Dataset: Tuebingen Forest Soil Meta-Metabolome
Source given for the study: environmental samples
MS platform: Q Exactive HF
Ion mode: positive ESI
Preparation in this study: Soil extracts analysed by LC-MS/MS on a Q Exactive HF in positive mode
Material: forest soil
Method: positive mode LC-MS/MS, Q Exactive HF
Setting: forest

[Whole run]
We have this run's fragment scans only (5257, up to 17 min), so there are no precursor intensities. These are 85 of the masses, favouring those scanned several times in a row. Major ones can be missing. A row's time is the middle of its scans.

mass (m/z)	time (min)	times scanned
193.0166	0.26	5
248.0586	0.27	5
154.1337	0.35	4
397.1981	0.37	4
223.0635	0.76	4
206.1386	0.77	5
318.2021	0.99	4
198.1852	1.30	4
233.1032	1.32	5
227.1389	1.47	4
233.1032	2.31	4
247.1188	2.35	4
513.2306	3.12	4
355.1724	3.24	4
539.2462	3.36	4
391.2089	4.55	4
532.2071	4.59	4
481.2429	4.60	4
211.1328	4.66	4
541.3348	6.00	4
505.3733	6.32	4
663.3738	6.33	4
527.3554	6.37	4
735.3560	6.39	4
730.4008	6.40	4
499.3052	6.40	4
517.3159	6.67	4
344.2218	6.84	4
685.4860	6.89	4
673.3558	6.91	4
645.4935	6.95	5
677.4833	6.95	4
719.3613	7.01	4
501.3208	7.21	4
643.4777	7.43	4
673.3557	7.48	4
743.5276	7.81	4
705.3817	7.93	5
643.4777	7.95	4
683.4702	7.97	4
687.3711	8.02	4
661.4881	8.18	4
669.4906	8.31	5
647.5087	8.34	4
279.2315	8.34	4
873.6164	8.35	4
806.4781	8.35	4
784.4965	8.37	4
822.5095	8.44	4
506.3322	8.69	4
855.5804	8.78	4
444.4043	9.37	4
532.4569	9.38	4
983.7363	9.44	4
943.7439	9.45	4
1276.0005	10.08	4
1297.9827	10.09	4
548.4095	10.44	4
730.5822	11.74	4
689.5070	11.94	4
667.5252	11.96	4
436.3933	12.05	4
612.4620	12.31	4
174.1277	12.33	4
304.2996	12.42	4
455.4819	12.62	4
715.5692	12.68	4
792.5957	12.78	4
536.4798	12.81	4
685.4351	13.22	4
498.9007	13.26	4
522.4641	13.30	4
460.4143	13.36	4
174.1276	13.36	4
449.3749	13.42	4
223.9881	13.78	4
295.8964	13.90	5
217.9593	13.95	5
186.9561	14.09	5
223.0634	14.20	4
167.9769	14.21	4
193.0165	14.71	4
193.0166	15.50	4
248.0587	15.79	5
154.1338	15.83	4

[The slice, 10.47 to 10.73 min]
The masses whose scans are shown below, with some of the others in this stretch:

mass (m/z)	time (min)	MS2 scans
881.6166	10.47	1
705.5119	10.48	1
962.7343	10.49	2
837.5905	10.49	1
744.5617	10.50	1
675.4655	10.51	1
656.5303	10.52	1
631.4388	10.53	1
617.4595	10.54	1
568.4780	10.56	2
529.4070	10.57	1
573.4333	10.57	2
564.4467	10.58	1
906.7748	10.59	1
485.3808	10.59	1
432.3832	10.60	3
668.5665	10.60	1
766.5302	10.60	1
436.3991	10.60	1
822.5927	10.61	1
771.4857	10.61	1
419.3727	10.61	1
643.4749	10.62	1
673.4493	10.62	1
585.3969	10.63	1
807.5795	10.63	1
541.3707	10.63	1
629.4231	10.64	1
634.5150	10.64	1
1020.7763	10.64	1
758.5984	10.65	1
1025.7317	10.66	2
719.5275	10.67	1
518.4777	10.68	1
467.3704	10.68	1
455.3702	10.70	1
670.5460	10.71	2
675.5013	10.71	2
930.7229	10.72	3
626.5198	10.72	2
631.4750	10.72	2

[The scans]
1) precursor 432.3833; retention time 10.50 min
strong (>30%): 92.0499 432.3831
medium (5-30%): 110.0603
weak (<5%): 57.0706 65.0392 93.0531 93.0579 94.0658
A weak lead: FA 22:0 ester of 3-pyridinemethanol, C28H49NO2, [M+H]+. Estimated probability 0.51.
Peak assignments: 432.3831 = precursor; 110.0603 = C6H8NO+; 94.0658 = C6H8N+; 92.0499 = C6H6N+

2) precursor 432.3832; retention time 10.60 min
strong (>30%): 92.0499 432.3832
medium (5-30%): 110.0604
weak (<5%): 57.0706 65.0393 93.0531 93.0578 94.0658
A weak lead: FA 22:0 ester of 3-pyridinemethanol, C28H49NO2, [M+H]+. Estimated probability 0.51.
Peak assignments: 432.3832 = precursor; 110.0604 = C6H8NO+; 92.0499 = C6H6N+; 65.0393 = C5H5+

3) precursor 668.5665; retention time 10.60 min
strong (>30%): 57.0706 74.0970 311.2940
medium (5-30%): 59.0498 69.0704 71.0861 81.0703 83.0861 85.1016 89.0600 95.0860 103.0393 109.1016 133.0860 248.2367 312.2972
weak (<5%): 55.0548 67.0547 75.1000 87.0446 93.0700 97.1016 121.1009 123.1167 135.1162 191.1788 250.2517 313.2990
Low-mass fragments fit 109.1016 C8H13+, 103.0393 C4H7O3+, 95.0860 C7H11+, 89.0600 C4H9O2+, 85.1016 C6H13+, 81.0703 C6H9+, 74.0970 C4H12N+.

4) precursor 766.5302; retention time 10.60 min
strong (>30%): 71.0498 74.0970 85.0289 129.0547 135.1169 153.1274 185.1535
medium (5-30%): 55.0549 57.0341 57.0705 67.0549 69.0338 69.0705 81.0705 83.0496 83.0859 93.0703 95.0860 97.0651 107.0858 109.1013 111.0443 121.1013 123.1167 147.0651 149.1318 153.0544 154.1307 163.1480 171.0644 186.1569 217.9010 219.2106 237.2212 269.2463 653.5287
Low-mass fragments fit 163.1480 C12H19+, 153.1274 C10H17O+, 153.0544 C8H9O3+, 147.0651 C6H11O4+, 129.0547 C6H9O3+, 111.0443 C6H7O2+, 109.1013 C8H13+, 107.0858 C8H11+, 97.0651 C6H9O+, 95.0860 C7H11+, 93.0703 C7H9+, 85.0289 C4H5O2+, 83.0859 C6H11+, 83.0496 C5H7O+, 69.0338 C4H5O+.

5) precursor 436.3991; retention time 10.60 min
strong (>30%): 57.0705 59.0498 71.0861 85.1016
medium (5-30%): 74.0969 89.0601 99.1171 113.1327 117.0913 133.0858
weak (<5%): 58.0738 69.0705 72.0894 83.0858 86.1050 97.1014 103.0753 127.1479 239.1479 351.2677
Tentatively CCCCCCCCCCCCOCC(C)OCC(C)OCC(C)OCC(C)O or a related isomer (C24H50O5, [M+NH4]+). Estimated probability 0.56.
Peak assignments: 117.0913 = C6H13O2+; 113.1327 = C8H17+; 99.1171 = C7H15+; 85.1016 = C6H13+; 83.0858 = C6H11+; 71.0861 = C5H11+; 69.0705 = C5H9+; 59.0498 = C3H7O+; 57.0705 = C4H9+

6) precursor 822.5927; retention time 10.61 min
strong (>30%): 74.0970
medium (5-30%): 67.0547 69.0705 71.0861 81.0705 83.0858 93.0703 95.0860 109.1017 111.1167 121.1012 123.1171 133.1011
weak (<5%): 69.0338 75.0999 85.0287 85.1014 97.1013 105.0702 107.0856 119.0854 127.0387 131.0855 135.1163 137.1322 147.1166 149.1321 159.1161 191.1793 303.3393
Low-mass fragments fit 111.1167 C8H15+, 109.1017 C8H13+, 95.0860 C7H11+, 93.0703 C7H9+, 83.0858 C6H11+, 71.0861 C5H11+, 67.0547 C5H7+.

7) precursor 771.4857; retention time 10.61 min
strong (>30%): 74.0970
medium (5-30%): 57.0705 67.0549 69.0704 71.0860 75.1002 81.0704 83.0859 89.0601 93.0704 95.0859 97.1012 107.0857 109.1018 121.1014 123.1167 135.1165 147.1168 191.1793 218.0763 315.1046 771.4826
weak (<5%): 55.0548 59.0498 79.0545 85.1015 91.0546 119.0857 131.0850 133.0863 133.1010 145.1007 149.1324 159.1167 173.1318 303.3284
Low-mass fragments fit 107.0857 C8H11+, 97.1012 C7H13+, 95.0859 C7H11+, 89.0601 C4H9O2+, 83.0859 C6H11+, 71.0860 C5H11+, 69.0704 C5H9+.

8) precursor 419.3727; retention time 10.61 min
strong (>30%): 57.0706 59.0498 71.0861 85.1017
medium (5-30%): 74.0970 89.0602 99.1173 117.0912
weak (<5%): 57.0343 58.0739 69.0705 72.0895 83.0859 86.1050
Elutes with scan 5, and the two masses fit one molecule, C24H50O5, as [M+NH4]+ there and [M+H]+ here. Tentatively CCCCCCCCCCCCOCC(C)OCC(C)OCC(C)OCC(C)O or a related isomer (C24H50O5, [M+H]+). Estimated probability 0.54.
Peak assignments: 117.0912 = C6H13O2+; 99.1173 = C7H15+; 85.1017 = C6H13+; 71.0861 = C5H11+; 69.0705 = C5H9+; 59.0498 = C3H7O+; 57.0706 = C4H9+

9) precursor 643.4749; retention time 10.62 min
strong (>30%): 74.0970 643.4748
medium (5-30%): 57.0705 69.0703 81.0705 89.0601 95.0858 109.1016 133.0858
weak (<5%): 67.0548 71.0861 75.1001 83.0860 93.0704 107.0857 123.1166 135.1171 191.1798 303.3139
The ion is C34H68NaO9+. This ion alone may not settle the call.

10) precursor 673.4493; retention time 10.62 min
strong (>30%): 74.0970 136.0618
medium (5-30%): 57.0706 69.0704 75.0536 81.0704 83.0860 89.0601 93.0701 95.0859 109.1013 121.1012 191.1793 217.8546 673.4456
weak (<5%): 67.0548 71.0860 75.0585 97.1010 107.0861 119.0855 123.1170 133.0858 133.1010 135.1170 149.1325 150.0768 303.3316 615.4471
Low-mass fragments fit 136.0618 C5H6N5+, 109.1013 C8H13+, 95.0859 C7H11+, 93.0701 C7H9+, 89.0601 C4H9O2+, 83.0860 C6H11+, 81.0704 C6H9+, 74.0970 C4H12N+. Commonly read as 136.0618 (protonated adenine), though other structures fit. Candidate ion formulas, none certain: C32H61N6O9+ 0.13.

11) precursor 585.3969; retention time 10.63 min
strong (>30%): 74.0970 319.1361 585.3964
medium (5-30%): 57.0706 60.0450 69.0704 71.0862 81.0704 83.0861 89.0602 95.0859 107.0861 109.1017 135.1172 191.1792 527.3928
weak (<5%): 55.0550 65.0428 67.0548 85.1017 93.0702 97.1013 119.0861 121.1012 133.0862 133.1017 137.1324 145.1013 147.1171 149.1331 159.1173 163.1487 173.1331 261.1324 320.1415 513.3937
Low-mass fragments fit 109.1017 C8H13+, 107.0861 C8H11+, 97.1013 C7H13+, 95.0859 C7H11+, 93.0702 C7H9+, 89.0602 C4H9O2+, 83.0861 C6H11+, 81.0704 C6H9+, 69.0704 C5H9+.

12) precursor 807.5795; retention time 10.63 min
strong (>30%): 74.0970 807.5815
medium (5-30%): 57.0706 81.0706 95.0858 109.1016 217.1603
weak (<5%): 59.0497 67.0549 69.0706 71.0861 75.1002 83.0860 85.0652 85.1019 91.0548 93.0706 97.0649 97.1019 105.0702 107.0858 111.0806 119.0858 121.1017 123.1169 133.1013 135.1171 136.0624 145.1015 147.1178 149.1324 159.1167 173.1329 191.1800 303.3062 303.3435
C41H84NaO13+; most likely C41H84O13 as [M+Na]+. No structure assigned. This ion alone may not settle the call. Estimated probability 0.80.
Peak assignments: 807.5815 = precursor; 191.1800 = C14H23+; 173.1329 = C13H17+; 149.1324 = C11H17+; 119.0858 = C9H11+; 111.0806 = C7H11O+; 109.1016 = C8H13+; 107.0858 = C8H11+; 105.0702 = C8H9+; 97.1019 = C7H13+; 97.0649 = C6H9O+; 95.0858 = C7H11+; 93.0706 = C7H9+; 91.0548 = C7H7+; 85.1019 = C6H13+; 85.0652 = C5H9O+; 83.0860 = C6H11+; 81.0706 = C6H9+; 71.0861 = C5H11+; 69.0706 = C5H9+; 67.0549 = C5H7+; 59.0497 = C3H7O+; 57.0706 = C4H9+

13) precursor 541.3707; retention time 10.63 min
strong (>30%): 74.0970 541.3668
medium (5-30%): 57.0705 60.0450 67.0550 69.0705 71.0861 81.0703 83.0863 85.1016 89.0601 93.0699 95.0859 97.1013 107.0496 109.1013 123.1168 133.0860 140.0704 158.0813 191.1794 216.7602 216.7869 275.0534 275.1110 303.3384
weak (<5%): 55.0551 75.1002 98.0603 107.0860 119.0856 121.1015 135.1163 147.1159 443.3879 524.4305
Low-mass fragments fit 158.0813 C7H12NO3+, 140.0704 C7H10NO2+, 109.1013 C8H13+, 107.0496 C7H7O+, 97.1013 C7H13+, 95.0859 C7H11+, 93.0699 C7H9+, 89.0601 C4H9O2+, 85.1016 C6H13+, 81.0703 C6H9+. Commonly read as 89.0601 (polyethylene glycol unit), though other structures fit.

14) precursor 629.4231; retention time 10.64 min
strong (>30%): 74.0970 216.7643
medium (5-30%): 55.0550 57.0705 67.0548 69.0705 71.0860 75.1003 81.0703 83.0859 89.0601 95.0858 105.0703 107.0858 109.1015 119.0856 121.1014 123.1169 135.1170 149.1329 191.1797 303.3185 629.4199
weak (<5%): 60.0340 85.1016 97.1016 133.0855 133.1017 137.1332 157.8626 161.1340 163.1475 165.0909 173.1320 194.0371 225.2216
Ion formula probably C32H62NaO10+. The call may need more than this one scan. Much of the strong signal is not assigned to this ion.

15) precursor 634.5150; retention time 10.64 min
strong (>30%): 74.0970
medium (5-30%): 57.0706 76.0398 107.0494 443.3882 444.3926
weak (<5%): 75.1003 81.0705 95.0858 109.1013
Low-mass fragments fit 107.0494 C7H7O+, 76.0398 C2H6NO2+.

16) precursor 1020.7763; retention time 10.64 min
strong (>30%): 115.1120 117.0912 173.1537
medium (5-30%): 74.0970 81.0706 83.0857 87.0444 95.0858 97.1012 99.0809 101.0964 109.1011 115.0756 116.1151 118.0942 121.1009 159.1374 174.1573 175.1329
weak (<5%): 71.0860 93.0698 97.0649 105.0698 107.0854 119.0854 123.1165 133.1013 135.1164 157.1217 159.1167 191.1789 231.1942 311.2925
Ion formula probably C52H110NO17+. Estimated probability 0.64.
Peak assignments: 175.1329 = C9H19O3+; 173.1537 = C10H21O2+; 159.1374 = C9H19O2+; 157.1217 = C9H17O2+; 119.0854 = C9H11+; 117.0912 = C6H13O2+; 115.1120 = C7H15O+; 115.0756 = C6H11O2+; 109.1011 = C8H13+; 107.0854 = C8H11+; 101.0964 = C6H13O+; 99.0809 = C6H11O+; 97.1012 = C7H13+; 97.0649 = C6H9O+; 95.0858 = C7H11+; 93.0698 = C7H9+; 87.0444 = C4H7O2+; 83.0857 = C6H11+; 81.0706 = C6H9+

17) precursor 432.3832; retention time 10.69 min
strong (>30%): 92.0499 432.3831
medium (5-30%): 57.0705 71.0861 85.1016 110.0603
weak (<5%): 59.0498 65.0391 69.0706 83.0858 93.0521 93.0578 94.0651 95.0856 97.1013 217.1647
A weak lead: FA 22:0 ester of 3-pyridinemethanol, C28H49NO2, [M+H]+. Estimated probability 0.50.
Peak assignments: 432.3831 = precursor; 110.0603 = C6H8NO+; 94.0651 = C6H8N+; 92.0499 = C6H6N+; 85.1016 = C6H13+; 71.0861 = C5H11+; 69.0706 = C5H9+; 65.0391 = C5H5+; 59.0498 = C3H7O+; 57.0705 = C4H9+

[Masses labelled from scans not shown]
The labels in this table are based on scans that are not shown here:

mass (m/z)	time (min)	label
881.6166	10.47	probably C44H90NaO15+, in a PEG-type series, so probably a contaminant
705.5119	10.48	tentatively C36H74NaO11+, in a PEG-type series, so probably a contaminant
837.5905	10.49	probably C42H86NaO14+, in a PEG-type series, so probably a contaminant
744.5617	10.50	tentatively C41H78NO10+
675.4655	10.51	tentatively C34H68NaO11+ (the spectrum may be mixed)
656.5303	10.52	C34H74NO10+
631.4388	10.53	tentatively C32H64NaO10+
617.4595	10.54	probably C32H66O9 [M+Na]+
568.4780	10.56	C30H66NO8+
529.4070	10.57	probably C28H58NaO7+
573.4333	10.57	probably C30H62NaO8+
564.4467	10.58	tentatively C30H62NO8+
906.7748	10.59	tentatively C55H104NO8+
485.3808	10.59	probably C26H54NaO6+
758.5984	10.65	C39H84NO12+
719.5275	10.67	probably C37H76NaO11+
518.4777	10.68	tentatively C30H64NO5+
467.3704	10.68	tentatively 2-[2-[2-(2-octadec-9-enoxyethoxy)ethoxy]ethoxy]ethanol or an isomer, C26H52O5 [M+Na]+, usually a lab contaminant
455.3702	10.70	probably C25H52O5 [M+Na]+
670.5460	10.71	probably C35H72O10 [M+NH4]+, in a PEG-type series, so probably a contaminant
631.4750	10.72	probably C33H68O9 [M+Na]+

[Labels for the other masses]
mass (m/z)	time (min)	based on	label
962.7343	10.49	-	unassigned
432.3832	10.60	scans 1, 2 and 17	tentatively FA 22:0 ester of 3-pyridinemethanol, C28H49NO2 [M+H]+
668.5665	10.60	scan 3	unassigned
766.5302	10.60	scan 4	unassigned
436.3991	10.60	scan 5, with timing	probably [M+NH4]+ of the molecule that gives 419.3727 (tentatively CCCCCCCCCCCCOCC(C)OCC(C)OCC(C)OCC(C)O or an isomer), usually a lab contaminant
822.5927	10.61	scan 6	unassigned
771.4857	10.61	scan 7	unassigned
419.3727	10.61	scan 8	tentatively CCCCCCCCCCCCOCC(C)OCC(C)OCC(C)OCC(C)O or an isomer, C24H50O5 [M+H]+, usually a lab contaminant
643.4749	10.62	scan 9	probably C34H68NaO9+
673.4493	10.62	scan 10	unassigned
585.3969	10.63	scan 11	unassigned
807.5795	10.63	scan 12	probably C41H84O13 [M+Na]+
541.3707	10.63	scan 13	unassigned
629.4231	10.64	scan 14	tentatively C32H62NaO10+ (the spectrum may be mixed)
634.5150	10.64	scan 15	unassigned
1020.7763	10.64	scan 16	tentatively C52H110NO17+
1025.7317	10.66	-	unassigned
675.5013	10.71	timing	probably [M+Na]+ of the molecule that gives 670.5460 (C35H72O10), in a PEG-type series, so probably a contaminant
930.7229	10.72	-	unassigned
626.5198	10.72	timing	probably [M+NH4]+ of the molecule that gives 631.4750 (C33H68O9)

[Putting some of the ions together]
- At 10.61 min, 2 masses probably come from one molecule, tentatively CCCCCCCCCCCCOCC(C)OCC(C)OCC(C)OCC(C)O or an isomer (C24H50O5), usually a lab contaminant: 419.3727 [M+H]+ and 436.3991 [M+NH4]+.
- At 10.71 min, 2 masses probably come from one molecule, C35H72O10, in a PEG-type series, so probably a contaminant: 670.5460 [M+NH4]+ and 675.5013 [M+Na]+.
- At 10.72 min, 2 masses probably come from one molecule, C33H68O9: 631.4750 [M+Na]+ and 626.5198 [M+NH4]+.